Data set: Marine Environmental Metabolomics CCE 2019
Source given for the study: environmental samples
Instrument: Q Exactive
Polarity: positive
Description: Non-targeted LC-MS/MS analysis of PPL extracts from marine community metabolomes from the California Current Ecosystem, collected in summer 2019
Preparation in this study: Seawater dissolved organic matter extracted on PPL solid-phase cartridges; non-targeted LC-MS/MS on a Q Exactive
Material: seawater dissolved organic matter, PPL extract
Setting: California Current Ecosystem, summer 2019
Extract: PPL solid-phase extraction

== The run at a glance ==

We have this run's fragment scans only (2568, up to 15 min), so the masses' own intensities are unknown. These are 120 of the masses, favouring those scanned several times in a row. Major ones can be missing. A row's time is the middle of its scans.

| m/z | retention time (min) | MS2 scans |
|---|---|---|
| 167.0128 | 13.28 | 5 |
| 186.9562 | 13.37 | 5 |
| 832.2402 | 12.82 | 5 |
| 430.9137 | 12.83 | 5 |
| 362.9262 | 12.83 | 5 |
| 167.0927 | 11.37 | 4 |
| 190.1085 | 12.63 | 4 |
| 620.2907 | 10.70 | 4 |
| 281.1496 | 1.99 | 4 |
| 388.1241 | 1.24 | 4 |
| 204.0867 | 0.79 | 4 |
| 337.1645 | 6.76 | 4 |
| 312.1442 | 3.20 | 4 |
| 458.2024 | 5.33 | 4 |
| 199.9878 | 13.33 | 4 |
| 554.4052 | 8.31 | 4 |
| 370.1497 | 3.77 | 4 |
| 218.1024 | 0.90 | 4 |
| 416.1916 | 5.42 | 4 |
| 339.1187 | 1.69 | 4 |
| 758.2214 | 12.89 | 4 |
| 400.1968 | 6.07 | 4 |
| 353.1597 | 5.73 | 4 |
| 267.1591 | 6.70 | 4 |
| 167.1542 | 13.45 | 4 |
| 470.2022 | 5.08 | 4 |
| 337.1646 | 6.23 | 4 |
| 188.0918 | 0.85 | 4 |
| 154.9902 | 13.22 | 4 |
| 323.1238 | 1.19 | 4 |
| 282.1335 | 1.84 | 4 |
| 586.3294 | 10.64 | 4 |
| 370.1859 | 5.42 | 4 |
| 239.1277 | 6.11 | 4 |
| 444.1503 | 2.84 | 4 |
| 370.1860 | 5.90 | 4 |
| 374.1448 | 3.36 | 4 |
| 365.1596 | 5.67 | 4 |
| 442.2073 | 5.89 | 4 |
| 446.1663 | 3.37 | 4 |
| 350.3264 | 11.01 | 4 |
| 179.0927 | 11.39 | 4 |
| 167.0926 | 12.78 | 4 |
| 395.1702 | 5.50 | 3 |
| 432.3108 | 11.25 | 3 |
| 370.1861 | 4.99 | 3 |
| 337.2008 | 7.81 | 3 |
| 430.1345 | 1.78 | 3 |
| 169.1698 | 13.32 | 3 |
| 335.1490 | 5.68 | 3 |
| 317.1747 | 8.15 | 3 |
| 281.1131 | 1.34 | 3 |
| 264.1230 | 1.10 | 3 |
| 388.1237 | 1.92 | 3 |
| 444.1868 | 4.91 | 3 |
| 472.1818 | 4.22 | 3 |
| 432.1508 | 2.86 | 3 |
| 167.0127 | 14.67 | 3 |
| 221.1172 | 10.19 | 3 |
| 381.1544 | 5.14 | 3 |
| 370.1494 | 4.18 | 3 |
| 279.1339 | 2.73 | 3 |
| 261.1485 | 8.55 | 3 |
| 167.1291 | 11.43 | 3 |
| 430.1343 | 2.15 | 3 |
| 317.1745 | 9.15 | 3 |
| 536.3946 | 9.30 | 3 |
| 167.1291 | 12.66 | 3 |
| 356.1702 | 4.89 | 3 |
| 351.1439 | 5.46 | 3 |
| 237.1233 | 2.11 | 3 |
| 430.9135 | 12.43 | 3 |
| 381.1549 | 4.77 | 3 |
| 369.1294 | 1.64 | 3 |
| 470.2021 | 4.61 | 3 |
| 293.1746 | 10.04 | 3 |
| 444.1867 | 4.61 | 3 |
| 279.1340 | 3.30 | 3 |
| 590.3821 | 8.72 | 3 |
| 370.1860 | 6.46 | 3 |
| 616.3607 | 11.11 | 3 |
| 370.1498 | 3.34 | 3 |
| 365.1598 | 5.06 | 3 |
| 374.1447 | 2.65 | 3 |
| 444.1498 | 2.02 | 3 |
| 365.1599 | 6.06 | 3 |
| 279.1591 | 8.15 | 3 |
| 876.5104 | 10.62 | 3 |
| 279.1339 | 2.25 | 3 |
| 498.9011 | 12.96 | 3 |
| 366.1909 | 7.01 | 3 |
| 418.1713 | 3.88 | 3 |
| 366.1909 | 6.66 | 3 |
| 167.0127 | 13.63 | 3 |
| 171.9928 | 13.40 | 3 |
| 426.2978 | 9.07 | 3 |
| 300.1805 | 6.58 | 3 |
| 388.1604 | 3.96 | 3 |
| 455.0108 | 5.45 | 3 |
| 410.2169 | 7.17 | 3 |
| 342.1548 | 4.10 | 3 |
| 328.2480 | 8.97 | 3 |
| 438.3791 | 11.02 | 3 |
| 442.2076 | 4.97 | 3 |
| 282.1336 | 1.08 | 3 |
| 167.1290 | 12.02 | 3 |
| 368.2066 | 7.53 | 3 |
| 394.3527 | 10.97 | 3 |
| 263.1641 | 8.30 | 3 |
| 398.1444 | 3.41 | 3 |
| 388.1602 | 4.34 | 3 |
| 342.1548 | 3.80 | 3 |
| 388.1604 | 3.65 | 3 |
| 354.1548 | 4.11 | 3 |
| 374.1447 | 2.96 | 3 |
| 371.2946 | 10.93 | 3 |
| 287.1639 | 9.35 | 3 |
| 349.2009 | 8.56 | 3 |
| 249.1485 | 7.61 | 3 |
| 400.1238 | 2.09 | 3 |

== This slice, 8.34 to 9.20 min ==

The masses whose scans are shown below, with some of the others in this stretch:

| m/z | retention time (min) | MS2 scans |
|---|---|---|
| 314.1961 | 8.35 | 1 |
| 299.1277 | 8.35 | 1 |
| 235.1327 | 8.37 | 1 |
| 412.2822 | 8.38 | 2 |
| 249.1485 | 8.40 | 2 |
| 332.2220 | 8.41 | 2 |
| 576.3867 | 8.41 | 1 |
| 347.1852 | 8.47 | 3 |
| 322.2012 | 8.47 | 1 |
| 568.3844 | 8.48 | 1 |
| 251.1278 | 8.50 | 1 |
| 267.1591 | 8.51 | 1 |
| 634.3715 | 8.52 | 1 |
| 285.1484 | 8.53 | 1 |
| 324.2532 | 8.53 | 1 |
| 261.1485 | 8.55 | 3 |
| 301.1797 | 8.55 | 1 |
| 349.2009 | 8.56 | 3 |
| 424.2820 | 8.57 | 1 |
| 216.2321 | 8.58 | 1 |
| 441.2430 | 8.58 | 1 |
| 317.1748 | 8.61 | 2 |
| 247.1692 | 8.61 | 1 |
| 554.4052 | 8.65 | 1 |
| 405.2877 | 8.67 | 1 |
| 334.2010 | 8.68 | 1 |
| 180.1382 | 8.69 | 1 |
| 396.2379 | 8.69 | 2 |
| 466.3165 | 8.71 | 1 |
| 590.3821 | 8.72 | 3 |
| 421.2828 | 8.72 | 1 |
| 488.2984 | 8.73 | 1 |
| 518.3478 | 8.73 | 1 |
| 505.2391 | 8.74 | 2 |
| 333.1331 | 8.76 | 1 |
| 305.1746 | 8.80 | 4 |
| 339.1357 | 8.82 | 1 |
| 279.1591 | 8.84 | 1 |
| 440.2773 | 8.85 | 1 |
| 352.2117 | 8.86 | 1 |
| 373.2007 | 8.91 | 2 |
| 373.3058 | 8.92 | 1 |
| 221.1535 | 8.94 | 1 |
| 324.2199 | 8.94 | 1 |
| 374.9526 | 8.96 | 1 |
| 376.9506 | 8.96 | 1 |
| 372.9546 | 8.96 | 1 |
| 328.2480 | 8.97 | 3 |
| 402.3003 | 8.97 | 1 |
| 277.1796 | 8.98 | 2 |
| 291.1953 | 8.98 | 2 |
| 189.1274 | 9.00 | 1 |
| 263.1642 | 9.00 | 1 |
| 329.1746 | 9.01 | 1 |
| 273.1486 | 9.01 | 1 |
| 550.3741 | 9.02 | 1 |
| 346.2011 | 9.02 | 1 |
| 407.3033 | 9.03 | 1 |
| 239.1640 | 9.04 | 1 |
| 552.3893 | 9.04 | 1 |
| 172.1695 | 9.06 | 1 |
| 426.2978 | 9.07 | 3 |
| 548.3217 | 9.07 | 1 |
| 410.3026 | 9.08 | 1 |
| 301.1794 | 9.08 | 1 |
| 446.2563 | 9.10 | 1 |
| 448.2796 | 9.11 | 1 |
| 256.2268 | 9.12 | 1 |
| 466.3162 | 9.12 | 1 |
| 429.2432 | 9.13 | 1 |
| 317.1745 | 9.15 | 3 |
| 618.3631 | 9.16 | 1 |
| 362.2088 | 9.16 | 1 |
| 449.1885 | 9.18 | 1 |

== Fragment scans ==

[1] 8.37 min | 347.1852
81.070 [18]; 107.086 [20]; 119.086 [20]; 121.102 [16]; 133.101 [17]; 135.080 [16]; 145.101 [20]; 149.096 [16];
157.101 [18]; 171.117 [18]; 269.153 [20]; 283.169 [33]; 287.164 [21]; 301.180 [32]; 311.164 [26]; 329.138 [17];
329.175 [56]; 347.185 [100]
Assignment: The ion is C20H27O5+. Confidence 1.00.
Annotated peaks: m/z 347.185 precursor; m/z 329.175 C20H25O4+ (loss of H2O); m/z 311.164 C20H23O3+ (loss of 2 H2O); m/z 301.180 C19H25O3+ (loss of CH2O2); m/z 287.164 C18H23O3+ (loss of C2H4O2); m/z 283.169 C19H23O2+ (loss of CH2O2 + H2O); m/z 269.153 C18H21O2+ (loss of C2H6O3); m/z 171.117 C13H15+; m/z 149.096 C10H13O+; m/z 135.080 C9H11O+; m/z 119.086 C9H11+; m/z 107.086 C8H11+; m/z 81.070 C6H9+

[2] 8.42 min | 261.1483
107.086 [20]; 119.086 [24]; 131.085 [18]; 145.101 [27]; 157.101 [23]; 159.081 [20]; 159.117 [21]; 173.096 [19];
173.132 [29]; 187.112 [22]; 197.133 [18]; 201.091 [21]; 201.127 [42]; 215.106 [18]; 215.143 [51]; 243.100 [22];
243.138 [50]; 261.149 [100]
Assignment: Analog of Terrecyclic Acid (C=C1C(=O)CC2C3CCC(C(=O)O)C12CC3(C)C); mass difference +12.0000, +C. Ion C16H21O3+, neutral C16H20O3. The link is tentative.
Annotated peaks: m/z 261.149 precursor; m/z 243.138 C16H19O2+ (loss of H2O); m/z 215.143 C15H19O+ (loss of CH2O2); m/z 201.127 C14H17O+ (loss of C2H4O2); m/z 197.133 C15H17+ (loss of CH2O2 + H2O); m/z 187.112 C13H15O+ (loss of C3H6O2); m/z 173.132 C13H17+ (loss of C3H4O3); m/z 173.096 C12H13O+ (loss of C4H8O2); m/z 159.081 C11H11O+; m/z 131.085 C10H11+; m/z 119.086 C9H11+; m/z 107.086 C8H11+

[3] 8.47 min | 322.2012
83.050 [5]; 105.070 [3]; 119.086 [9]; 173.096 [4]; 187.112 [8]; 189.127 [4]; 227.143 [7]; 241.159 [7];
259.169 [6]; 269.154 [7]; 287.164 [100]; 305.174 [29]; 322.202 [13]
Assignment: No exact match. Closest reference: Psilostachyin B, C=C1C(=O)OC2C1CCC(C)=C1CCC(=O)OC12C ([M+NH4]+ 280.1543), shifted by +42.0470 (+C3H6). That gives C18H24O4 ([M+NH4]+). Treat the relationship as a lead only.
Annotated peaks: m/z 322.202 precursor; m/z 287.164 C18H23O3+ (loss of H2O + NH3); m/z 269.154 C18H21O2+ (loss of 2 H2O + NH3); m/z 259.169 C17H23O2+ (loss of CH5NO2); m/z 241.159 C17H21O+; m/z 227.143 C16H19O+; m/z 189.127 C13H17O+; m/z 187.112 C13H15O+; m/z 119.086 C9H11+; m/z 105.070 C8H9+

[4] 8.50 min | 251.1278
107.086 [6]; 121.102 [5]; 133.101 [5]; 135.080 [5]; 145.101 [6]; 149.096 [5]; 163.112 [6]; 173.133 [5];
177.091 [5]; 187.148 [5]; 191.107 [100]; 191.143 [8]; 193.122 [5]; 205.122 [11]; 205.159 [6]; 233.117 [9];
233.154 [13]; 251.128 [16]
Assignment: C14H19O4+; most likely C14H18O4 as [M+H]+. No structure assigned. Confidence 0.85.
Annotated peaks: m/z 251.128 precursor; m/z 233.117 C14H17O3+ (loss of H2O); m/z 205.122 C13H17O2+ (loss of CH2O2); m/z 193.122 C12H17O2+ (loss of C2H2O2); m/z 191.107 C12H15O2+ (loss of C2H4O2); m/z 177.091 C11H13O2+ (loss of C3H6O2); m/z 173.133 C13H17+ (loss of CH2O4); m/z 163.112 C11H15O+ (loss of C3H4O3); m/z 149.096 C10H13O+; m/z 135.080 C9H11O+; m/z 107.086 C8H11+

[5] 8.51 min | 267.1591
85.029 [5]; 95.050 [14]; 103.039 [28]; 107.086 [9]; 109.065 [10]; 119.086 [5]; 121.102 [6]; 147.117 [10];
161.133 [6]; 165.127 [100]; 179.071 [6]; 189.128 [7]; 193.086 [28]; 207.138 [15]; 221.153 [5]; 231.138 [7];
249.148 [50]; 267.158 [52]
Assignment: The ion is C15H23O4+. Confidence 1.00.
Annotated peaks: m/z 267.158 precursor; m/z 249.148 C15H21O3+ (loss of H2O); m/z 231.138 C15H19O2+ (loss of 2 H2O); m/z 207.138 C13H19O2+ (loss of C2H4O2); m/z 193.086 C11H13O3+ (loss of C4H10O); m/z 189.128 C13H17O+ (loss of C2H6O3); m/z 179.071 C10H11O3+ (loss of C5H12O); m/z 165.127 C11H17O+; m/z 161.133 C12H17+; m/z 147.117 C11H15+; m/z 119.086 C9H11+; m/z 109.065 C7H9O+; m/z 107.086 C8H11+; m/z 103.039 C4H7O3+; m/z 95.050 C6H7O+; m/z 85.029 C4H5O2+

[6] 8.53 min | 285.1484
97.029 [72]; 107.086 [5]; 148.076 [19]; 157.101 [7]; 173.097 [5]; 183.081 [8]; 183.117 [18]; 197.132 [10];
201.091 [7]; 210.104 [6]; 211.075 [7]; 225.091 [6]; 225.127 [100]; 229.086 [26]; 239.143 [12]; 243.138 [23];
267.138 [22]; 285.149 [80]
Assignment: The ion is C18H21O3+. Confidence 1.00.
Annotated peaks: m/z 285.149 precursor; m/z 267.138 C18H19O2+ (loss of H2O); m/z 243.138 C16H19O2+ (loss of C2H2O); m/z 239.143 C17H19O+ (loss of CH2O2); m/z 229.086 C14H13O3+ (loss of C4H8); m/z 225.127 C16H17O+ (loss of C2H4O2); m/z 225.091 C15H13O2+ (loss of C3H8O); m/z 211.075 C14H11O2+ (loss of C4H10O); m/z 201.091 C13H13O2+ (loss of C5H8O); m/z 197.132 C15H17+ (loss of C3H4O3); m/z 183.117 C14H15+; m/z 183.081 C13H11O+; m/z 173.097 C12H13O+; m/z 107.086 C8H11+; m/z 97.029 C5H5O2+

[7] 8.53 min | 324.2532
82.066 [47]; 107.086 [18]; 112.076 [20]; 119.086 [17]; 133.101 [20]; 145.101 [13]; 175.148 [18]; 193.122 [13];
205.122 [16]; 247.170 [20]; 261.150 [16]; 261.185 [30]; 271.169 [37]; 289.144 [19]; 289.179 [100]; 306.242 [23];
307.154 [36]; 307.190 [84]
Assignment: The ion is C19H34NO3+. Confidence 0.97.
Annotated peaks: m/z 261.185 C17H25O2+; m/z 247.170 C16H23O2+; m/z 193.122 C12H17O2+; m/z 175.148 C13H19+; m/z 119.086 C9H11+; m/z 107.086 C8H11+

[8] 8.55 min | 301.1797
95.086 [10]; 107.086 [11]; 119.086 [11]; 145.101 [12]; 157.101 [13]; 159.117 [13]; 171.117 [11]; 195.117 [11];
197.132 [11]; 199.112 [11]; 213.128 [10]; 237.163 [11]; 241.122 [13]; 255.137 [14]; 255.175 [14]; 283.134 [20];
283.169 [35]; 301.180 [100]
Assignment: The ion is C19H25O3+. Confidence 1.00.
Annotated peaks: m/z 301.180 precursor; m/z 283.169 C19H23O2+ (loss of H2O); m/z 255.175 C18H23O+ (loss of CH2O2); m/z 241.122 C16H17O2+ (loss of C3H8O); m/z 237.163 C18H21+ (loss of CH2O2 + H2O); m/z 213.128 C15H17O+ (loss of C4H8O2); m/z 199.112 C14H15O+; m/z 197.132 C15H17+; m/z 195.117 C15H15+; m/z 171.117 C13H15+; m/z 119.086 C9H11+; m/z 107.086 C8H11+; m/z 95.086 C7H11+
Ranked candidates for C19H24O3 [M+H]+: adrenosterone, CC12CC(=O)C3C(CCC4=CC(=O)CCC43C)C1CCC2=O 0.10; none of these 0.90

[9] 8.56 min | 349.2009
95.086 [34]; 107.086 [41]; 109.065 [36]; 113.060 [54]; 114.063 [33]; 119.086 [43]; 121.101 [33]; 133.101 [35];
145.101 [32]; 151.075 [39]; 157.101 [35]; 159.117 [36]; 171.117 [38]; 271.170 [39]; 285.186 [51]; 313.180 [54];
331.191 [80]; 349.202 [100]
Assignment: C20H29O5+; most likely C20H28O5 as [M+H]+. No structure assigned. Confidence 0.88.
Annotated peaks: m/z 349.202 precursor; m/z 331.191 C20H27O4+ (loss of H2O); m/z 313.180 C20H25O3+ (loss of 2 H2O); m/z 285.186 C19H25O2+ (loss of CH2O2 + H2O); m/z 271.170 C18H23O2+ (loss of C2H6O3); m/z 171.117 C13H15+; m/z 151.075 C9H11O2+; m/z 119.086 C9H11+; m/z 113.060 C6H9O2+; m/z 109.065 C7H9O+; m/z 107.086 C8H11+; m/z 95.086 C7H11+

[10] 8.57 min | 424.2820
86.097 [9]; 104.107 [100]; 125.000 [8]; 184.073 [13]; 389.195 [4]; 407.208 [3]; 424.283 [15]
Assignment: A weak lead: LPC O-12:1, C20H42NO6P, [M+H]+. Confidence 0.59.
Annotated peaks: m/z 424.283 precursor; m/z 184.073 C5H15NO4P+; m/z 125.000 C2H6O4P+; m/z 104.107 C5H14NO+; m/z 86.097 C5H12N+

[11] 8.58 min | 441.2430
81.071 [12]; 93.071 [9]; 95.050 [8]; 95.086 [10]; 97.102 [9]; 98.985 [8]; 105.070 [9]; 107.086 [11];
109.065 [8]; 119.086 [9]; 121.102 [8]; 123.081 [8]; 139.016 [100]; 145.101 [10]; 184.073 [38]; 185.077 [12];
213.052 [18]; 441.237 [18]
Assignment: Small ions: 123.081 C8H11O+, 119.086 C9H11+, 109.065 C7H9O+, 107.086 C8H11+, 105.070 C8H9+, 97.102 C7H13+, 95.086 C7H11+, 95.050 C6H7O+, 93.071 C7H9+, 81.071 C6H9+.

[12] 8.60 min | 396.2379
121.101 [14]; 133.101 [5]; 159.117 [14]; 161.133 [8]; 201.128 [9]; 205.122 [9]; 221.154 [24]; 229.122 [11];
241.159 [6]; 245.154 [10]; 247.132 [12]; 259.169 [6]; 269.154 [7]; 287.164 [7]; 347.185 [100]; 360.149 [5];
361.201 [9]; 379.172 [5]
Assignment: C21H34NO6+; most likely C21H30O6 as [M+NH4]+. No structure assigned. Confidence 0.99.
Annotated peaks: m/z 361.201 C21H29O5+ (loss of H2O + NH3); m/z 347.185 C20H27O5+; m/z 287.164 C18H23O3+; m/z 269.154 C18H21O2+; m/z 259.169 C17H23O2+; m/z 247.132 C15H19O3+; m/z 245.154 C16H21O2+; m/z 221.154 C14H21O2+; m/z 205.122 C13H17O2+; m/z 201.128 C14H17O+; m/z 161.133 C12H17+

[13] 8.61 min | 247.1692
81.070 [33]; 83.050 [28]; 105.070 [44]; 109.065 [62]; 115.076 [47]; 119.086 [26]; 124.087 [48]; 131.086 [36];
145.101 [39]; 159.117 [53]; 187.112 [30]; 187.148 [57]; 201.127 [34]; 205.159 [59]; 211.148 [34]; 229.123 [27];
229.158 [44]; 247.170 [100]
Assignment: The ion is C16H23O2+. Confidence 1.00.
Annotated peaks: m/z 247.170 precursor; m/z 229.158 C16H21O+ (loss of H2O); m/z 211.148 C16H19+ (loss of 2 H2O); m/z 205.159 C14H21O+ (loss of C2H2O); m/z 201.127 C14H17O+ (loss of C2H6O); m/z 187.148 C14H19+ (loss of C2H4O2); m/z 187.112 C13H15O+ (loss of C3H8O); m/z 131.086 C10H11+; m/z 119.086 C9H11+; m/z 115.076 C6H11O2+; m/z 109.065 C7H9O+; m/z 105.070 C8H9+; m/z 83.050 C5H7O+; m/z 81.070 C6H9+

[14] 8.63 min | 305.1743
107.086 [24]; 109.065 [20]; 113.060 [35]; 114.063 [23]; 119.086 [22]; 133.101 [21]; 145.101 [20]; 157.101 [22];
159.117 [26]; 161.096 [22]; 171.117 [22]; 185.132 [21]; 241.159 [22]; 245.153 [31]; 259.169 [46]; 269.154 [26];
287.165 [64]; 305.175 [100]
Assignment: The ion is C18H25O4+. Confidence 1.00.
Annotated peaks: m/z 305.175 precursor; m/z 287.165 C18H23O3+ (loss of H2O); m/z 269.154 C18H21O2+ (loss of 2 H2O); m/z 259.169 C17H23O2+ (loss of CH2O2); m/z 245.153 C16H21O2+ (loss of C2H4O2); m/z 241.159 C17H21O+ (loss of CH2O2 + H2O); m/z 185.132 C14H17+; m/z 171.117 C13H15+; m/z 119.086 C9H11+; m/z 113.060 C6H9O2+; m/z 109.065 C7H9O+; m/z 107.086 C8H11+

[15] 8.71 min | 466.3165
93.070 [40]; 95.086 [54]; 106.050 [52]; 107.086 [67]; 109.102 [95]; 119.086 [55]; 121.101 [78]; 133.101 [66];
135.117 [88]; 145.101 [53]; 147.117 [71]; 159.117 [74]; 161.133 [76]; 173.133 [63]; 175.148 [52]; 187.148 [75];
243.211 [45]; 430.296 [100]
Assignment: The ion is C26H44NO6+. Confidence 1.00.
Annotated peaks: m/z 430.296 C26H40NO4+ (loss of 2 H2O); m/z 243.211 C18H27+; m/z 187.148 C14H19+; m/z 175.148 C13H19+; m/z 173.133 C13H17+; m/z 161.133 C12H17+; m/z 147.117 C11H15+; m/z 135.117 C10H15+; m/z 119.086 C9H11+; m/z 109.102 C8H13+; m/z 107.086 C8H11+; m/z 106.050 C3H8NO3+; m/z 95.086 C7H11+; m/z 93.070 C7H9+

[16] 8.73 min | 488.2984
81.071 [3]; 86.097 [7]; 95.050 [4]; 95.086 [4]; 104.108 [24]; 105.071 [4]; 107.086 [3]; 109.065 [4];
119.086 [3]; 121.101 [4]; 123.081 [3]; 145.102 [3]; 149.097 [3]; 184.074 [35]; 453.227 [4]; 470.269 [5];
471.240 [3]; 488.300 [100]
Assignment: Formula candidates: C21H47NO9P+ 0.52. Top candidate: [M+H]+ of C21H46NO9P. If C21H47NO9P+: assigned ions: 184.074 C5H15NO4P+, 149.097 C10H13O+, 123.081 C8H11O+, 119.086 C9H11+, 109.065 C7H9O+, 107.086 C8H11+, 105.071 C8H9+, 104.108 C5H14NO+, 95.086 C7H11+, 95.050 C6H7O+, 86.097 C5H12N+, 81.071 C6H9+.

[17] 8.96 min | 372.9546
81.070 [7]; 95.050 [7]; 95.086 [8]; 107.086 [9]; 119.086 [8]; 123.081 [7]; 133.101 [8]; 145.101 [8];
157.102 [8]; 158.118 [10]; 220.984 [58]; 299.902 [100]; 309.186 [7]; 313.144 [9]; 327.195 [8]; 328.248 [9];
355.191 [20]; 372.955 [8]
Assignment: C13H15Br2N2O+; most likely C13H14Br2N2O as [M+H]+. No structure assigned. Confidence 0.97. Likely class: Indoles and derivatives.
Annotated peaks: m/z 372.955 precursor; m/z 299.902 C10H8Br2N+ (loss of C3H7NO); m/z 220.984 C10H8BrN+•; m/z 123.081 C8H11O+; m/z 119.086 C9H11+; m/z 107.086 C8H11+; m/z 95.086 C7H11+; m/z 95.050 C6H7O+; m/z 81.070 C6H9+

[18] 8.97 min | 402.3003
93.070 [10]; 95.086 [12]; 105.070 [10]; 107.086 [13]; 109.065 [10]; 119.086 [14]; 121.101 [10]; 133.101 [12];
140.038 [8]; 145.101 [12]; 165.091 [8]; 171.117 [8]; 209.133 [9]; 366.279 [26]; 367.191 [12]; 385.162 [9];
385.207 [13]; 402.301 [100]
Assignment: The ion is C25H40NO3+. Confidence 0.99.
Annotated peaks: m/z 402.301 precursor; m/z 366.279 C25H36NO+ (loss of 2 H2O); m/z 209.133 C16H17+; m/z 171.117 C13H15+; m/z 165.091 C10H13O2+; m/z 119.086 C9H11+; m/z 109.065 C7H9O+; m/z 107.086 C8H11+; m/z 105.070 C8H9+; m/z 95.086 C7H11+; m/z 93.070 C7H9+

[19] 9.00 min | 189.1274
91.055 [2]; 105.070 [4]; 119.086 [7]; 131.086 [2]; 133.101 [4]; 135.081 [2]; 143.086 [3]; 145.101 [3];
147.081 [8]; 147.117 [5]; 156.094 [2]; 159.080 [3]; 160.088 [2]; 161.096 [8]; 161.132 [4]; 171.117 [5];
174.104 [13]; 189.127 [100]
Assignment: The ion is C13H17O+. Confidence 1.00.
Annotated peaks: m/z 189.127 precursor; m/z 174.104 C12H14O+•; m/z 171.117 C13H15+ (loss of H2O); m/z 161.132 C12H17+ (loss of CO); m/z 160.088 C11H12O+•; m/z 159.080 C11H11O+ (loss of C2H6); m/z 156.094 C12H12+•; m/z 147.117 C11H15+ (loss of C2H2O); m/z 147.081 C10H11O+ (loss of C3H6); m/z 143.086 C11H11+ (loss of C2H6O); m/z 135.081 C9H11O+ (loss of C4H6); m/z 131.086 C10H11+ (loss of C3H6O); m/z 119.086 C9H11+ (loss of C4H6O); m/z 105.070 C8H9+ (loss of C5H8O); m/z 91.055 C7H7+ (loss of C6H10O)

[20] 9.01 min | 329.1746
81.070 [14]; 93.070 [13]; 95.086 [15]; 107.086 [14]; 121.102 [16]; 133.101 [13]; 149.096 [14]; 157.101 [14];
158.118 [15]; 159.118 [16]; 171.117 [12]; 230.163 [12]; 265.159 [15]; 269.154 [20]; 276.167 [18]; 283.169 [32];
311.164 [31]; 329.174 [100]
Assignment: The ion is C20H25O4+. Confidence 1.00.
Annotated peaks: m/z 329.174 precursor; m/z 311.164 C20H23O3+ (loss of H2O); m/z 283.169 C19H23O2+ (loss of CH2O2); m/z 269.154 C18H21O2+ (loss of C2H4O2); m/z 265.159 C19H21O+ (loss of CH2O2 + H2O); m/z 171.117 C13H15+; m/z 149.096 C10H13O+; m/z 107.086 C8H11+; m/z 95.086 C7H11+; m/z 93.070 C7H9+; m/z 81.070 C6H9+

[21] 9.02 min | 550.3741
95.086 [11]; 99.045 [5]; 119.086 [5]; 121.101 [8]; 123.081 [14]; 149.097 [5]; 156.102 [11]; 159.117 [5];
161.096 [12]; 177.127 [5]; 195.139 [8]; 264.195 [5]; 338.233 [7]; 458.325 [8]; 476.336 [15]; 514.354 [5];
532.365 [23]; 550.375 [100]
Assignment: The ion is C31H52NO7+. Confidence 0.95.
Annotated peaks: m/z 550.375 precursor; m/z 532.365 C31H50NO6+ (loss of H2O); m/z 514.354 C31H48NO5+ (loss of 2 H2O); m/z 338.233 C19H32NO4+; m/z 195.139 C12H19O2+; m/z 177.127 C12H17O+; m/z 156.102 C8H14NO2+; m/z 149.097 C10H13O+; m/z 123.081 C8H11O+; m/z 119.086 C9H11+; m/z 99.045 C5H7O2+; m/z 95.086 C7H11+

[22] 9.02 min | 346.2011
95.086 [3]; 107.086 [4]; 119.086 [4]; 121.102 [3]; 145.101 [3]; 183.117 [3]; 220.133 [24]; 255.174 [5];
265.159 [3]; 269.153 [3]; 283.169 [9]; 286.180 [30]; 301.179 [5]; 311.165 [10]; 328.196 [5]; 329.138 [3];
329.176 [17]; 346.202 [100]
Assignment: The ion is C20H28NO4+. Confidence 1.00.
Annotated peaks: m/z 346.202 precursor; m/z 329.176 C20H25O4+ (loss of NH3); m/z 311.165 C20H23O3+ (loss of H2O + NH3); m/z 286.180 C18H24NO2+ (loss of C2H4O2); m/z 283.169 C19H23O2+ (loss of CH5NO2); m/z 265.159 C19H21O+; m/z 255.174 C18H23O+ (loss of C2H5NO3); m/z 220.133 C13H18NO2+; m/z 183.117 C14H15+; m/z 119.086 C9H11+; m/z 107.086 C8H11+; m/z 95.086 C7H11+

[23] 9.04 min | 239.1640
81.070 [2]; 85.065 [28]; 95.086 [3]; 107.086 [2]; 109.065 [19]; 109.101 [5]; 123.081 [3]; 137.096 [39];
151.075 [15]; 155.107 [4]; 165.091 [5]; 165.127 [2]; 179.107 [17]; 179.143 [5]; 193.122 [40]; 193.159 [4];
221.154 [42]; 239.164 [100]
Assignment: C14H23O3+; most likely C14H22O3 as [M+H]+. No structure assigned. Confidence 0.98.
Annotated peaks: m/z 239.164 precursor; m/z 221.154 C14H21O2+ (loss of H2O); m/z 193.159 C13H21O+ (loss of CH2O2); m/z 193.122 C12H17O2+ (loss of C2H6O); m/z 179.143 C12H19O+ (loss of C2H4O2); m/z 179.107 C11H15O2+ (loss of C3H8O); m/z 165.127 C11H17O+ (loss of C3H6O2); m/z 165.091 C10H13O2+ (loss of C4H10O); m/z 155.107 C9H15O2+ (loss of C5H8O); m/z 151.075 C9H11O2+ (loss of C5H12O); m/z 137.096 C9H13O+; m/z 123.081 C8H11O+; m/z 109.101 C8H13+; m/z 109.065 C7H9O+; m/z 107.086 C8H11+; m/z 95.086 C7H11+; m/z 85.065 C5H9O+; m/z 81.070 C6H9+

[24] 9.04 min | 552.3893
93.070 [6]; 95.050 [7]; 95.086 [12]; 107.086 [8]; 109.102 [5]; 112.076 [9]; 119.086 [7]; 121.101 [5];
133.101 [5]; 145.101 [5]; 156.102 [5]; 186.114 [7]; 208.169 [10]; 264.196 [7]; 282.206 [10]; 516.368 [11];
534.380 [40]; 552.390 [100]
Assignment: The ion is C31H54NO7+. Confidence 1.00.
Annotated peaks: m/z 552.390 precursor; m/z 534.380 C31H52NO6+ (loss of H2O); m/z 516.368 C31H50NO5+ (loss of 2 H2O); m/z 264.196 C16H26NO2+; m/z 208.169 C13H22NO+; m/z 186.114 C9H16NO3+; m/z 156.102 C8H14NO2+; m/z 119.086 C9H11+; m/z 112.076 C6H10NO+; m/z 109.102 C8H13+; m/z 107.086 C8H11+; m/z 95.086 C7H11+; m/z 95.050 C6H7O+; m/z 93.070 C7H9+

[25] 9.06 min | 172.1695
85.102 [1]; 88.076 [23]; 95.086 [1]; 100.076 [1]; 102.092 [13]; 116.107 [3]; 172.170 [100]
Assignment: C10H22NO+; most likely C10H21NO as [M+H]+. No structure assigned. Confidence 1.00.
Annotated peaks: m/z 172.170 precursor; m/z 116.107 C6H14NO+ (loss of C4H8); m/z 102.092 C5H12NO+ (loss of C5H10); m/z 100.076 C5H10NO+ (loss of C5H12); m/z 95.086 C7H11+; m/z 88.076 C4H10NO+ (loss of C6H12)
Ranked candidates for C10H21NO [M+H]+: Decanamide, CCCCCCCCCC(N)=O 0.20; none of these 0.80

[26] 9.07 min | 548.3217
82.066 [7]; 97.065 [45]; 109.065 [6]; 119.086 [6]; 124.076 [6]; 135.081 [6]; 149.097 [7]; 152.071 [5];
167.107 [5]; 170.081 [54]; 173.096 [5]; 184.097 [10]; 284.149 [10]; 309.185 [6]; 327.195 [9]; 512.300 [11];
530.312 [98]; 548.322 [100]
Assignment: The ion is C30H46NO8+. Confidence 0.98.
Annotated peaks: m/z 548.322 precursor; m/z 530.312 C30H44NO7+ (loss of H2O); m/z 512.300 C30H42NO6+ (loss of 2 H2O); m/z 309.185 C21H25O2+; m/z 284.149 C14H22NO5+; m/z 184.097 C9H14NO3+; m/z 173.096 C12H13O+; m/z 170.081 C8H12NO3+; m/z 167.107 C10H15O2+; m/z 152.071 C8H10NO2+; m/z 149.097 C10H13O+; m/z 135.081 C9H11O+; m/z 124.076 C7H10NO+; m/z 119.086 C9H11+; m/z 109.065 C7H9O+; m/z 97.065 C6H9O+; m/z 82.066 C5H8N+

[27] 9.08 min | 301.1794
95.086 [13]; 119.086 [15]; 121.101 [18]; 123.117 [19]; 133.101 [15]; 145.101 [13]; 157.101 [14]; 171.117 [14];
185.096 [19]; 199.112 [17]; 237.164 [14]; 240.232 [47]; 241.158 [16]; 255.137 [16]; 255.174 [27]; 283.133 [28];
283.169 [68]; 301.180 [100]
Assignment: The ion is C19H25O3+. Confidence 1.00.
Annotated peaks: m/z 301.180 precursor; m/z 283.169 C19H23O2+ (loss of H2O); m/z 255.174 C18H23O+ (loss of CH2O2); m/z 241.158 C17H21O+ (loss of C2H4O2); m/z 237.164 C18H21+ (loss of CH2O2 + H2O); m/z 199.112 C14H15O+; m/z 185.096 C13H13O+; m/z 171.117 C13H15+; m/z 123.117 C9H15+; m/z 119.086 C9H11+; m/z 95.086 C7H11+

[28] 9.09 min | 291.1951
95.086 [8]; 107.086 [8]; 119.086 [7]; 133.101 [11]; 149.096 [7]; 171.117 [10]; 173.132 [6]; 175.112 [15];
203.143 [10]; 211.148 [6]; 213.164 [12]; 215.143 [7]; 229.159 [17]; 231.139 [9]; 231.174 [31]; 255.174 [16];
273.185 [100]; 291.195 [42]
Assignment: C18H27O3+; most likely C18H26O3 as [M+H]+. No structure assigned. Confidence 0.97.
Annotated peaks: m/z 291.195 precursor; m/z 273.185 C18H25O2+ (loss of H2O); m/z 255.174 C18H23O+ (loss of 2 H2O); m/z 231.174 C16H23O+ (loss of C2H4O2); m/z 231.139 C15H19O2+ (loss of C3H8O); m/z 229.159 C16H21O+ (loss of C2H6O2); m/z 215.143 C15H19O+ (loss of C3H8O2); m/z 213.164 C16H21+ (loss of C2H6O3); m/z 211.148 C16H19+; m/z 203.143 C14H19O+ (loss of C4H8O2); m/z 175.112 C12H15O+; m/z 173.132 C13H17+; m/z 171.117 C13H15+; m/z 149.096 C10H13O+; m/z 119.086 C9H11+; m/z 107.086 C8H11+; m/z 95.086 C7H11+

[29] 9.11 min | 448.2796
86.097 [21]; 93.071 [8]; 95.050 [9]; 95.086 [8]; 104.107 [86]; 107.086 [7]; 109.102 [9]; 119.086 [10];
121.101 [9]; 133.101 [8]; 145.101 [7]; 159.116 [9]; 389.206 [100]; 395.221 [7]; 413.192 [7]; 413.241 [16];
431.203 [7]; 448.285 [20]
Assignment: Probably LPC O-12:0, C20H44NO6P, as [M+Na]+. Confidence 0.85.
Annotated peaks: m/z 448.285 precursor; m/z 389.206 C17H35NaO6P+ (loss of C3H9N); m/z 119.086 C9H11+; m/z 109.102 C8H13+; m/z 107.086 C8H11+; m/z 104.107 C5H14NO+; m/z 95.086 C7H11+; m/z 95.050 C6H7O+; m/z 93.071 C7H9+; m/z 86.097 C5H12N+

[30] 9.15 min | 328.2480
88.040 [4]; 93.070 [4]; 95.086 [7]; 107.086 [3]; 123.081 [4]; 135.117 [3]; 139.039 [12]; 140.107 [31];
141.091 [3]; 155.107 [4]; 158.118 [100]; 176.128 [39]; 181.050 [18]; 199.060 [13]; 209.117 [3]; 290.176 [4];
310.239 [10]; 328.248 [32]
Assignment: [M+H]+ of C18H33NO4; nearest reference CC(C)CC1NC(=O)CCCCCCCC(C)OC(=O)CC1O, or a close isomer.
Annotated peaks: m/z 328.248 precursor; m/z 310.239 C18H32NO3+ (loss of H2O); m/z 176.128 C8H18NO3+; m/z 158.118 C8H16NO2+; m/z 140.107 C8H14NO+; m/z 135.117 C10H15+; m/z 123.081 C8H11O+; m/z 107.086 C8H11+

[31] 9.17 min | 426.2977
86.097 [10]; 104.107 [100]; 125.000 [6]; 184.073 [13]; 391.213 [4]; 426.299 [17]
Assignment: Appears at about the same time as scan 29, and together they fit one molecule, C20H44NO6P, as [M+Na]+ there and [M+H]+ here. A weak lead: LPC O-12:0, C20H44NO6P, [M+H]+. Confidence 0.63.
Annotated peaks: m/z 426.299 precursor; m/z 184.073 C5H15NO4P+; m/z 125.000 C2H6O4P+; m/z 104.107 C5H14NO+; m/z 86.097 C5H12N+

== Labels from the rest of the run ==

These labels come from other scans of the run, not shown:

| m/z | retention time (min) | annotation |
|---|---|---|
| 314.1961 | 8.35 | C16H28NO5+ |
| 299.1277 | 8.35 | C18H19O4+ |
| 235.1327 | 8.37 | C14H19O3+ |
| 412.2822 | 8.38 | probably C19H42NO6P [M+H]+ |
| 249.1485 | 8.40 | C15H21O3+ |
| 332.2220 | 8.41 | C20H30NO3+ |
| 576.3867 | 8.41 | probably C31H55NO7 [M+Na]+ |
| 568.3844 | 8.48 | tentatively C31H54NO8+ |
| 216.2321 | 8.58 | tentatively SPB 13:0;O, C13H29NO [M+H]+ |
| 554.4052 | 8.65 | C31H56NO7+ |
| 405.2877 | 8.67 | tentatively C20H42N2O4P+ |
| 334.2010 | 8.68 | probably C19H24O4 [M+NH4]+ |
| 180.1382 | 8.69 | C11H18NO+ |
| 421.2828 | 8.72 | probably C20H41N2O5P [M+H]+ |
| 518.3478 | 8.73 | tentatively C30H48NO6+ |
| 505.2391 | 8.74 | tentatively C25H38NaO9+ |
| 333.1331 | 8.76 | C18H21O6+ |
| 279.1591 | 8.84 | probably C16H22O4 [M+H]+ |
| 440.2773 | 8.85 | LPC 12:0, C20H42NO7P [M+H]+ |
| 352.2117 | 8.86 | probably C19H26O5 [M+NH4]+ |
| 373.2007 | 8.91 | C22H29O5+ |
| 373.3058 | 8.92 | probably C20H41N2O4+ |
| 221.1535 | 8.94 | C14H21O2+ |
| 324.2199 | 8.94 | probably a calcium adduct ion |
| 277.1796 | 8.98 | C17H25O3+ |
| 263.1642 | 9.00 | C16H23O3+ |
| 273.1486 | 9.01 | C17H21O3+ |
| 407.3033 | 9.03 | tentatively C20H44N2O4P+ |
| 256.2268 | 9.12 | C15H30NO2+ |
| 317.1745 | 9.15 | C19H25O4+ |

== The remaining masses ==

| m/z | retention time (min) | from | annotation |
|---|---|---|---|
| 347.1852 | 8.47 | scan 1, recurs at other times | C20H27O5+ (perhaps background, or a peak's tail) |
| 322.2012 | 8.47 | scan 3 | probably C18H24O4 [M+NH4]+ |
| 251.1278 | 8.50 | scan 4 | probably C14H18O4 [M+H]+ |
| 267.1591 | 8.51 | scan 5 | C15H23O4+ |
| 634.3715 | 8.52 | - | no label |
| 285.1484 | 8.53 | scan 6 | C18H21O3+ |
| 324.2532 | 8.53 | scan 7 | C19H34NO3+ |
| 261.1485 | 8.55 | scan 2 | C16H21O3+ |
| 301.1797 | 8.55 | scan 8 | C19H25O3+ |
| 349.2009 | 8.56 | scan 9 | probably C20H28O5 [M+H]+ |
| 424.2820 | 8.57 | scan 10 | tentatively LPC O-12:1, C20H42NO6P [M+H]+ |
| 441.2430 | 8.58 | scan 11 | no label |
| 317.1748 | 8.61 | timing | probably [M+H]+ of the molecule that gives 334.2010 (C19H24O4) |
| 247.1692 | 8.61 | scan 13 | C16H23O2+ |
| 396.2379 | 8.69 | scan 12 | probably C21H30O6 [M+NH4]+ |
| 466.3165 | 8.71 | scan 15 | C26H44NO6+ |
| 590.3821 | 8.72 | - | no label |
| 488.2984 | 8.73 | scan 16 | no label |
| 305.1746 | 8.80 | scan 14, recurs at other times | C18H25O4+ (perhaps background, or a peak's tail) |
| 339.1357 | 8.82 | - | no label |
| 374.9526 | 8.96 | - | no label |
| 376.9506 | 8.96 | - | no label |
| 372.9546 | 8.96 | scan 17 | probably C13H14Br2N2O [M+H]+ |
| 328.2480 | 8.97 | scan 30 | tentatively CC(C)CC1NC(=O)CCCCCCCC(C)OC(=O)CC1O or an isomer, C18H33NO4 [M+H]+ |
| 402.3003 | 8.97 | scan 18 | C25H40NO3+ |
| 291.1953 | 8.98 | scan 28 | probably C18H26O3 [M+H]+ |
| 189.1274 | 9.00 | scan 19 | C13H17O+ |
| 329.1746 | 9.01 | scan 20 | C20H25O4+ |
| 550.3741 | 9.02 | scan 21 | C31H52NO7+ |
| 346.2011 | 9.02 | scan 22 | C20H28NO4+ |
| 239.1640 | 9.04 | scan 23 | probably C14H22O3 [M+H]+ |
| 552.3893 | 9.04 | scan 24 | C31H54NO7+ |
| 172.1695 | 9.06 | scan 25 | probably C10H21NO [M+H]+ |
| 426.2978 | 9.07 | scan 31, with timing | probably [M+H]+ of the molecule that gives 448.2796 (likely LPC O-12:0), often an added standard |
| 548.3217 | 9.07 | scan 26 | C30H46NO8+ |
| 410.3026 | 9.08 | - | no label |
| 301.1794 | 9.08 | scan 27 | C19H25O3+ |
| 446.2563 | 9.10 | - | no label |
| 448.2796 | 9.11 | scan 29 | likely LPC O-12:0, C20H44NO6P [M+Na]+, often an added standard |
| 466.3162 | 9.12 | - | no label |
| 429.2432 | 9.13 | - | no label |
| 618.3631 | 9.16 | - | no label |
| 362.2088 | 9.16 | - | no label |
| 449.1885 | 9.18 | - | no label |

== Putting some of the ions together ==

- At 8.68 min, 2 masses probably come from one molecule, C19H24O4: 334.2010 [M+NH4]+ and 317.1748 [M+H]+.
- At 9.11 min, 2 masses probably come from one molecule, likely LPC O-12:0 (C20H44NO6P), often an added standard: 448.2796 [M+Na]+ and 426.2978 [M+H]+.